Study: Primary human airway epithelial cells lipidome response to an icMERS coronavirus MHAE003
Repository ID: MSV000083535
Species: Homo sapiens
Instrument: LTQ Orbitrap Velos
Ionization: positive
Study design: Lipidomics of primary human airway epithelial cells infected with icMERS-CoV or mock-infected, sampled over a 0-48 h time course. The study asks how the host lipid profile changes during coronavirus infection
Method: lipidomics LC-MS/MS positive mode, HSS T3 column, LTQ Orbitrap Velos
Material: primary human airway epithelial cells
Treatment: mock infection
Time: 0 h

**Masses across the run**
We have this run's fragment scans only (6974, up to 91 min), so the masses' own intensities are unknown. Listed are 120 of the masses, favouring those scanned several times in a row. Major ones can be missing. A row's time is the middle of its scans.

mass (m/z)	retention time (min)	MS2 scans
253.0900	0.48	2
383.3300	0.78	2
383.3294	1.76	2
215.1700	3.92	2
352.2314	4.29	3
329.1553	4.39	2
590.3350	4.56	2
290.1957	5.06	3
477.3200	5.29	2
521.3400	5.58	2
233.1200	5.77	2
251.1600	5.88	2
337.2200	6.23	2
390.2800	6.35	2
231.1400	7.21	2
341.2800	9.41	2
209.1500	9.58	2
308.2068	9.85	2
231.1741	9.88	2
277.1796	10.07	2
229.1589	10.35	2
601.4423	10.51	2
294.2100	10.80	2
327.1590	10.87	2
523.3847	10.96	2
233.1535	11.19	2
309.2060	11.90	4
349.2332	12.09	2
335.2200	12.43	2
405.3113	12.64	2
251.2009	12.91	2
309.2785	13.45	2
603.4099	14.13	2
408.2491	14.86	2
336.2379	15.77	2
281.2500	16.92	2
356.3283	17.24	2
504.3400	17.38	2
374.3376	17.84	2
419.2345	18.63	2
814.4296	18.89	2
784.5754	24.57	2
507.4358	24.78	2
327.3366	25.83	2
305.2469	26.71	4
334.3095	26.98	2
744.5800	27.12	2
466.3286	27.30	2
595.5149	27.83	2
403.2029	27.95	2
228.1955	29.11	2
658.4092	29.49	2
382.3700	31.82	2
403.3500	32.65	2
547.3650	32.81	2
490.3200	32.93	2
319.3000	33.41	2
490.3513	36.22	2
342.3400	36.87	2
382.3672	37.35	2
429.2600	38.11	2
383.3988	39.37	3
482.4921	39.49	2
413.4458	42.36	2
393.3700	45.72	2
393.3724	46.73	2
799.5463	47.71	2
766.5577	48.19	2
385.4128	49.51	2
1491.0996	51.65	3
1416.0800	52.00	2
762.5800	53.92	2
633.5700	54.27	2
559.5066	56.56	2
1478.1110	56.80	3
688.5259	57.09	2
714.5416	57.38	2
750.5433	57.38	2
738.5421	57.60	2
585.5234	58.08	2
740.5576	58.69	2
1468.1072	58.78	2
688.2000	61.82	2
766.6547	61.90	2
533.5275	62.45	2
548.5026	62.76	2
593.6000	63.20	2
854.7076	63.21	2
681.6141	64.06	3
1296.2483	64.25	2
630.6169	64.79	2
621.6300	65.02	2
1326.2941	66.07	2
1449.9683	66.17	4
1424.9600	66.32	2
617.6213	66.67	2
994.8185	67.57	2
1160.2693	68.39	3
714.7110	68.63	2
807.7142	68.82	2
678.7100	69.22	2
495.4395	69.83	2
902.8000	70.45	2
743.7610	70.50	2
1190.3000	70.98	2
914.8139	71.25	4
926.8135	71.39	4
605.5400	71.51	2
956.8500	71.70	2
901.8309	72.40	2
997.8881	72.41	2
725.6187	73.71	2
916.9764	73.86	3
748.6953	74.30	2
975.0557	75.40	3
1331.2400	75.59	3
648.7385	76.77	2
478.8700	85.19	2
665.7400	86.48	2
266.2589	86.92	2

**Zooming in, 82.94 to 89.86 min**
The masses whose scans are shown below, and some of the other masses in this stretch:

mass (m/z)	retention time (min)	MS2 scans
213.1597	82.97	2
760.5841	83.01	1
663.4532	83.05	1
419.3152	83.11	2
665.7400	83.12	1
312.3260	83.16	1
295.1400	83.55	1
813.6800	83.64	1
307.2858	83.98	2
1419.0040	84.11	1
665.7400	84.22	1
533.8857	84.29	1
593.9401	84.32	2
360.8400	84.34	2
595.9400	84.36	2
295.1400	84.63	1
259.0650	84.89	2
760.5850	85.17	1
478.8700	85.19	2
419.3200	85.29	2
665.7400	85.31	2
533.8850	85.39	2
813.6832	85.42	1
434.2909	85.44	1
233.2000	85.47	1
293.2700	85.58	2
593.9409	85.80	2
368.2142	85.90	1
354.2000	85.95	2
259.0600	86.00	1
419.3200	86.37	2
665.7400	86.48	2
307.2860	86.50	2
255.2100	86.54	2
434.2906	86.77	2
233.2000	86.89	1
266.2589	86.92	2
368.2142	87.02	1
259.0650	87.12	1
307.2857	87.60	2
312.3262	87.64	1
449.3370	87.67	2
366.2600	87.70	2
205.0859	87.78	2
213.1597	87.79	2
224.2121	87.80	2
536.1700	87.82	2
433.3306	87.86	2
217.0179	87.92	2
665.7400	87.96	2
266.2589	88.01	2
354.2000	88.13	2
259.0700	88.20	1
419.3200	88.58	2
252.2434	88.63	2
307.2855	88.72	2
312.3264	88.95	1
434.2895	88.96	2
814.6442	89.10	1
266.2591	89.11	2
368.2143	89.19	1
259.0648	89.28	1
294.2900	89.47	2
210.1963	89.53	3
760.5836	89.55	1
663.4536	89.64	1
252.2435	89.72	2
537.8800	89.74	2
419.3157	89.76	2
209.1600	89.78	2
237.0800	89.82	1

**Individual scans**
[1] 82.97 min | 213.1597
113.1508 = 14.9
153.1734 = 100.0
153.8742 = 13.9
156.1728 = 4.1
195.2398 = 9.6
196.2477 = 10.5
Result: The ion is C11H21N2O2+. A better scan would help confirm this. Much of the strong signal is not assigned to this ion.

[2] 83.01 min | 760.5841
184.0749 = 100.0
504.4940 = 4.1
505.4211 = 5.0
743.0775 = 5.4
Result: Lipid: PC 34:1 (C42H82NO8P, [M+H]+). Sum composition; the individual chains are not resolved.
Assigned peaks: 184.0749 C12H10NO+

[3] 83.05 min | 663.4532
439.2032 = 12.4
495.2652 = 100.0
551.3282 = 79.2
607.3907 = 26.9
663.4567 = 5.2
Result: Likely Tris(2,4-di-tert-butylphenyl)phosphate, CC(C)(C)c1ccc(OP(=O)(Oc2ccc(C(C)(C)C)cc2C(C)(C)C)Oc2ccc(C(C)(C)C)cc2C(C)(C)C)c(C(C)(C)C)c1 (C42H63O4P, [M+H]+). Estimated probability 0.80. Likely class: Organic phosphoric acids and derivatives.
Assigned peaks: 439.2032 C26H32O4P+ | 495.2652 C30H40O4P+ | 551.3282 C34H48O4P+ | 607.3907 C38H56O4P+ (C4H8 lost) | 663.4567 C42H64O4P+ precursor
Structure candidates for C42H63O4P [M+H]+, most likely first: Tris(2,4-di-tert-butylphenyl)phosphate, CC(C)(C)c1ccc(OP(=O)(Oc2ccc(C(C)(C)C)cc2C(C)(C)C)Oc2ccc(C(C)(C)C)cc2C(C)(C)C)c(C(C)(C)C)c1, p=80% | tris(3,5-ditert-butylphenyl) phosphate, CC(C)(C)c1cc(OP(=O)(Oc2cc(C(C)(C)C)cc(C(C)(C)C)c2)Oc2cc(C(C)(C)C)cc(C(C)(C)C)c2)cc(C(C)(C)C)c1, p=4% | none of these, p=16%

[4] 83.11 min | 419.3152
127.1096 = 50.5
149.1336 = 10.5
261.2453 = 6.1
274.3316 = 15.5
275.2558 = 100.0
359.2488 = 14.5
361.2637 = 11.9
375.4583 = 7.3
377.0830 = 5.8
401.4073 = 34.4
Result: Best ion formula, uncertain: C26H43O4+. A better scan would help confirm this.

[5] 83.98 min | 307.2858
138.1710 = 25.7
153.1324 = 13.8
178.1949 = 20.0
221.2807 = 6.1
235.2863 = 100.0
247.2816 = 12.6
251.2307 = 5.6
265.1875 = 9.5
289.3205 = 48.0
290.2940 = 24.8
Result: The ion is C18H35N4+. A better scan would help confirm this. Much of the strong signal is not assigned to this ion.

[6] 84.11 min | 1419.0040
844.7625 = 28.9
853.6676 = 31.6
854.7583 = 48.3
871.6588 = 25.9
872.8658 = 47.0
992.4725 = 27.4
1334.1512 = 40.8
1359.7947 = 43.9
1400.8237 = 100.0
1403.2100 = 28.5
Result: Best ion formula, uncertain: C77H146NO17P2+. Much of the strong signal is not assigned to this ion.

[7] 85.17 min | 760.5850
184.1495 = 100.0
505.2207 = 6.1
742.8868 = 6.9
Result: Best ion formula, uncertain: C42H83NO8P+. A better scan would help confirm this. Much of the strong signal is not assigned to this ion.

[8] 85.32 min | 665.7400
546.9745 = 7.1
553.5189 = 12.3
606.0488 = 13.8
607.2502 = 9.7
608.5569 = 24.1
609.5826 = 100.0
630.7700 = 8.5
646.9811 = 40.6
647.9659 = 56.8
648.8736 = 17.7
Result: Reads as inorganic or metal-containing ion. Estimated probability 0.65.

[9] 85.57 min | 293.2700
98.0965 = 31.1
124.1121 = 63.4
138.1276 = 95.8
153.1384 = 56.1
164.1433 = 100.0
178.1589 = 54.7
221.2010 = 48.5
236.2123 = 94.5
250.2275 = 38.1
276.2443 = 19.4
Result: Ion C17H33N4+, likely [M+H]+ of C17H32N4; structure open. Estimated probability 0.94.
Assigned peaks: 98.0965 C6H12N+ | 124.1121 C8H14N+ | 138.1276 C9H16N+ | 153.1384 C9H17N2+ | 164.1433 C11H18N+ | 178.1589 C12H20N+ | 221.2010 C14H25N2+ (C3H8N2 lost) | 236.2123 C14H26N3+ (C3H7N lost) | 250.2275 C15H28N3+ (C2H5N lost) | 276.2443 C17H30N3+ (NH3 lost)

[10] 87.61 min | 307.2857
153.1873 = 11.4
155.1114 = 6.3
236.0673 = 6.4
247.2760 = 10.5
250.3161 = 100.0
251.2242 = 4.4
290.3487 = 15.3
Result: The ion is C18H35N4+. A better scan would help confirm this. Much of the strong signal is not assigned to this ion.

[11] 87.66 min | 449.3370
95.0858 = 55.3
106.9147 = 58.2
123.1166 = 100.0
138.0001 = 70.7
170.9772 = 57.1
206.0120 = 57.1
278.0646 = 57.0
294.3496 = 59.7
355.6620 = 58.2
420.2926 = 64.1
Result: Best ion formula, uncertain: C26H45N2O4+. A better scan would help confirm this.

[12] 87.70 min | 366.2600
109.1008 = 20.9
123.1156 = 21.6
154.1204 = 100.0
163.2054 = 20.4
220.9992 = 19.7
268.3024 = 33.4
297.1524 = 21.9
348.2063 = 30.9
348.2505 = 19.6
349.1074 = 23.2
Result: Losses from the precursor: H2O to 348.2505. Small ions: 109.1008 C8H13+. No confident formula. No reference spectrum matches.

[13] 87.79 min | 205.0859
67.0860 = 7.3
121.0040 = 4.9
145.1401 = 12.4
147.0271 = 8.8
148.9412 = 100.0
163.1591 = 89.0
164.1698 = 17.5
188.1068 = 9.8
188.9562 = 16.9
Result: Best ion formula, uncertain: C12H13O3+. A better scan would help confirm this. Much of the strong signal is not assigned to this ion.

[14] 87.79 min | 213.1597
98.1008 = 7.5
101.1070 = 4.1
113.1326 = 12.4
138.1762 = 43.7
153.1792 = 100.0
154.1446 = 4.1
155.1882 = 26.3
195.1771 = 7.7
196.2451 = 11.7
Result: The ion is C11H21N2O2+. A better scan would help confirm this. Much of the strong signal is not assigned to this ion.

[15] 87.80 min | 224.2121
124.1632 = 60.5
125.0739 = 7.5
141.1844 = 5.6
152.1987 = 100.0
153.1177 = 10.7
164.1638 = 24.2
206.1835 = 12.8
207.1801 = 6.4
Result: The ion is C13H26N3+. A better scan would help confirm this. Much of the strong signal is not assigned to this ion.

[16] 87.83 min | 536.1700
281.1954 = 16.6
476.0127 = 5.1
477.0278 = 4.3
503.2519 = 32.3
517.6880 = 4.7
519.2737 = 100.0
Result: Reads as siloxane background ion. A better scan would help confirm this. Estimated probability 0.93.

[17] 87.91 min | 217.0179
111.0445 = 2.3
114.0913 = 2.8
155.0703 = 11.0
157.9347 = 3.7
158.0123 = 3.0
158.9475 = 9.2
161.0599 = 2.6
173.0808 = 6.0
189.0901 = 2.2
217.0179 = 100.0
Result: Small ions: 111.0445 C6H7O2+. No confident formula. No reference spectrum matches.

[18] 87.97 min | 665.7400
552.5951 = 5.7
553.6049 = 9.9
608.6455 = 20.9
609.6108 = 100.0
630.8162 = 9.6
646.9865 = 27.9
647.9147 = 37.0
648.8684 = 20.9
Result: Reads as inorganic or metal-containing ion. Estimated probability 0.65.

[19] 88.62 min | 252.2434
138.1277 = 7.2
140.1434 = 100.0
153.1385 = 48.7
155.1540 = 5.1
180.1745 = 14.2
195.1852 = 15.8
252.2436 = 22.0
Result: Ion C15H30N3+, likely [M+H]+ of C15H29N3; structure open. Estimated probability 0.98.
Assigned peaks: 138.1277 C9H16N+ | 140.1434 C9H18N+ | 153.1385 C9H17N2+ (C6H13N lost) | 155.1540 C9H19N2+ (C6H11N lost) | 180.1745 C12H22N+ (C3H8N2 lost) | 195.1852 C12H23N2+ (C3H7N lost) | 252.2436 C15H30N3+ precursor

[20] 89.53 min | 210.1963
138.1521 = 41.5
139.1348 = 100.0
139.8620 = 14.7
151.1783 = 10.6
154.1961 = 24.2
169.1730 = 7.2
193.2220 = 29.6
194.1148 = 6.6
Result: The ion is C12H24N3+. A better scan would help confirm this. Much of the strong signal is not assigned to this ion.

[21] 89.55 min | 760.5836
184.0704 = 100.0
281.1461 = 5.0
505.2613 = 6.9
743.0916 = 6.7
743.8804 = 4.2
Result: The ion is C42H83NO8P+.

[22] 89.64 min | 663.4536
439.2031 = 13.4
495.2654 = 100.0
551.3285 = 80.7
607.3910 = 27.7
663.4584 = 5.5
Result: Likely Tris(2,4-di-tert-butylphenyl)phosphate, CC(C)(C)c1ccc(OP(=O)(Oc2ccc(C(C)(C)C)cc2C(C)(C)C)Oc2ccc(C(C)(C)C)cc2C(C)(C)C)c(C(C)(C)C)c1 (C42H63O4P, [M+H]+). Estimated probability 0.80. Likely class: Organic phosphoric acids and derivatives.
Assigned peaks: 439.2031 C26H32O4P+ | 495.2654 C30H40O4P+ | 551.3285 C34H48O4P+ | 607.3910 C38H56O4P+ (C4H8 lost) | 663.4584 C42H64O4P+ precursor
Structure candidates for C42H63O4P [M+H]+, most likely first: Tris(2,4-di-tert-butylphenyl)phosphate, CC(C)(C)c1ccc(OP(=O)(Oc2ccc(C(C)(C)C)cc2C(C)(C)C)Oc2ccc(C(C)(C)C)cc2C(C)(C)C)c(C(C)(C)C)c1, p=80% | tris(3,5-ditert-butylphenyl) phosphate, CC(C)(C)c1cc(OP(=O)(Oc2cc(C(C)(C)C)cc(C(C)(C)C)c2)Oc2cc(C(C)(C)C)cc(C(C)(C)C)c2)cc(C(C)(C)C)c1, p=4% | none of these, p=16%

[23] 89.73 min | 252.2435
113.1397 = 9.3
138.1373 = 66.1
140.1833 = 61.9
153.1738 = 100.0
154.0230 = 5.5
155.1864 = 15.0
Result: The ion is C15H30N3+. A better scan would help confirm this. Much of the strong signal is not assigned to this ion.

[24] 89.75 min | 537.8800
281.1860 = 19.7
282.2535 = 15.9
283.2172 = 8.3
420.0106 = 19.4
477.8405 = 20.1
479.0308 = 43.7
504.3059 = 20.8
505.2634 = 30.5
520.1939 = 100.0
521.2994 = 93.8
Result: Reads as inorganic or metal-containing ion. A better scan would help confirm this. Estimated probability 0.78.

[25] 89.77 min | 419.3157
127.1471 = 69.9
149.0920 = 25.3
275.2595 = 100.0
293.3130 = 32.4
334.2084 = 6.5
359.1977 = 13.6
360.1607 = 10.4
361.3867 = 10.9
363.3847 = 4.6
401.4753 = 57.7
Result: Best ion formula, uncertain: C26H43O4+. A better scan would help confirm this.

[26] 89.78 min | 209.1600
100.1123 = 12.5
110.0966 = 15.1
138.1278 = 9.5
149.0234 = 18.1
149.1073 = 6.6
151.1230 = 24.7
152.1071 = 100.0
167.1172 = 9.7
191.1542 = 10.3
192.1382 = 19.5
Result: No confident formula. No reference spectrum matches.

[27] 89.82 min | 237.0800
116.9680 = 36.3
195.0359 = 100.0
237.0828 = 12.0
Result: Reads as inorganic or metal-containing ion. Estimated probability 0.93.

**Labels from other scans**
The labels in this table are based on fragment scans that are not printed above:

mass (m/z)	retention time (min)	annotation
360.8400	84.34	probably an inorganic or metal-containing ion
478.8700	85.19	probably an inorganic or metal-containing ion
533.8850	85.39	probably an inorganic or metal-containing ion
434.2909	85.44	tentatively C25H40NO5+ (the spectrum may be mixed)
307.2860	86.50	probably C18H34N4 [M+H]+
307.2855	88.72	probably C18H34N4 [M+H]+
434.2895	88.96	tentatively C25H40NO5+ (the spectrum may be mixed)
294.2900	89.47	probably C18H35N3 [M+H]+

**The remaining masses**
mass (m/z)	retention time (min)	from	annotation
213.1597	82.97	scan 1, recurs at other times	probably C11H21N2O2+ (the spectrum may be mixed) (perhaps background, or a peak's tail)
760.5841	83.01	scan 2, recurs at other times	PC 34:1, C42H82NO8P [M+H]+ (perhaps background, or a peak's tail)
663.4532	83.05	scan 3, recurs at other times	likely Tris(2,4-di-tert-butylphenyl)phosphate, C42H63O4P [M+H]+, usually a lab contaminant (perhaps background, or a peak's tail)
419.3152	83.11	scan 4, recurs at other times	tentatively C26H43O4+ (perhaps background, or a peak's tail)
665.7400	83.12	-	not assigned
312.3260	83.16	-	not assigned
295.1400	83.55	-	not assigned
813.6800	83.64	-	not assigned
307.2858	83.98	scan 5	probably C18H35N4+ (the spectrum may be mixed)
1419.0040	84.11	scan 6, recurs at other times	tentatively C77H146NO17P2+ (the spectrum may be mixed) (perhaps background, or a peak's tail)
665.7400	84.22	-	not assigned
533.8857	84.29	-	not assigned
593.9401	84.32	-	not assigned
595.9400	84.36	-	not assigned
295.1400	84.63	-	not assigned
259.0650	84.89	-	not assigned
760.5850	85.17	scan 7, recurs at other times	tentatively C42H83NO8P+ (the spectrum may be mixed) (perhaps background, or a peak's tail)
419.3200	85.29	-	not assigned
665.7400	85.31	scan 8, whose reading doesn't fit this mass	not assigned
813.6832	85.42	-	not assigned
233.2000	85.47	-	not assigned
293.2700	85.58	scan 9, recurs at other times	probably C17H32N4 [M+H]+ (perhaps background, or a peak's tail)
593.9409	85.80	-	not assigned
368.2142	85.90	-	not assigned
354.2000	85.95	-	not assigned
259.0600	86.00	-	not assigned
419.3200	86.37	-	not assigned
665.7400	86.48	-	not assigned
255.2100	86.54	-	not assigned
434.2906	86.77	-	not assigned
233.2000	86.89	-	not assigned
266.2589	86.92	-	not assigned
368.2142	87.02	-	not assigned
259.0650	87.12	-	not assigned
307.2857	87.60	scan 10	probably C18H35N4+ (the spectrum may be mixed)
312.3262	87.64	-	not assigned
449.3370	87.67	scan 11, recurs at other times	tentatively C26H45N2O4+ (perhaps background, or a peak's tail)
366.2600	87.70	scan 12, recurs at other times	not assigned (perhaps background, or a peak's tail)
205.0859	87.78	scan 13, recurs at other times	tentatively C12H13O3+ (the spectrum may be mixed) (perhaps background, or a peak's tail)
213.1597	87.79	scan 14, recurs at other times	probably C11H21N2O2+ (the spectrum may be mixed) (perhaps background, or a peak's tail)
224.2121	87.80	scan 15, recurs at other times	probably C13H26N3+ (the spectrum may be mixed) (perhaps background, or a peak's tail)
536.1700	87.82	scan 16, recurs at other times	probably a siloxane background ion (perhaps background, or a peak's tail)
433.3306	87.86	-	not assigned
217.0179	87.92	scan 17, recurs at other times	not assigned (perhaps background, or a peak's tail)
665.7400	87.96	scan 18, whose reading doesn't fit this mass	not assigned
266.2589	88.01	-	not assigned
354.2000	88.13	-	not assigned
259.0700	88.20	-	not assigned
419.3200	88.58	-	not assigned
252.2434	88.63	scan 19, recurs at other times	probably C15H29N3 [M+H]+ (perhaps background, or a peak's tail)
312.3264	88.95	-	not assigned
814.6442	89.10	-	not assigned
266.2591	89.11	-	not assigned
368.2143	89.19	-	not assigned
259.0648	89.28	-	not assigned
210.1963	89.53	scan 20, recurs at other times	probably C12H24N3+ (the spectrum may be mixed) (perhaps background, or a peak's tail)
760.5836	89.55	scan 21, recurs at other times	probably C42H83NO8P+ (perhaps background, or a peak's tail)
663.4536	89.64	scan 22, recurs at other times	likely Tris(2,4-di-tert-butylphenyl)phosphate, C42H63O4P [M+H]+, usually a lab contaminant (perhaps background, or a peak's tail)
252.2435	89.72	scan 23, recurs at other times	probably C15H30N3+ (the spectrum may be mixed) (perhaps background, or a peak's tail)
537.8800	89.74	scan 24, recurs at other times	probably an inorganic or metal-containing ion (perhaps background, or a peak's tail)
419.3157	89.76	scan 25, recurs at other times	tentatively C26H43O4+ (perhaps background, or a peak's tail)
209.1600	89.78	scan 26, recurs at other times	not assigned (perhaps background, or a peak's tail)
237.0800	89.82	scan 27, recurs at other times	probably an inorganic or metal-containing ion (perhaps background, or a peak's tail)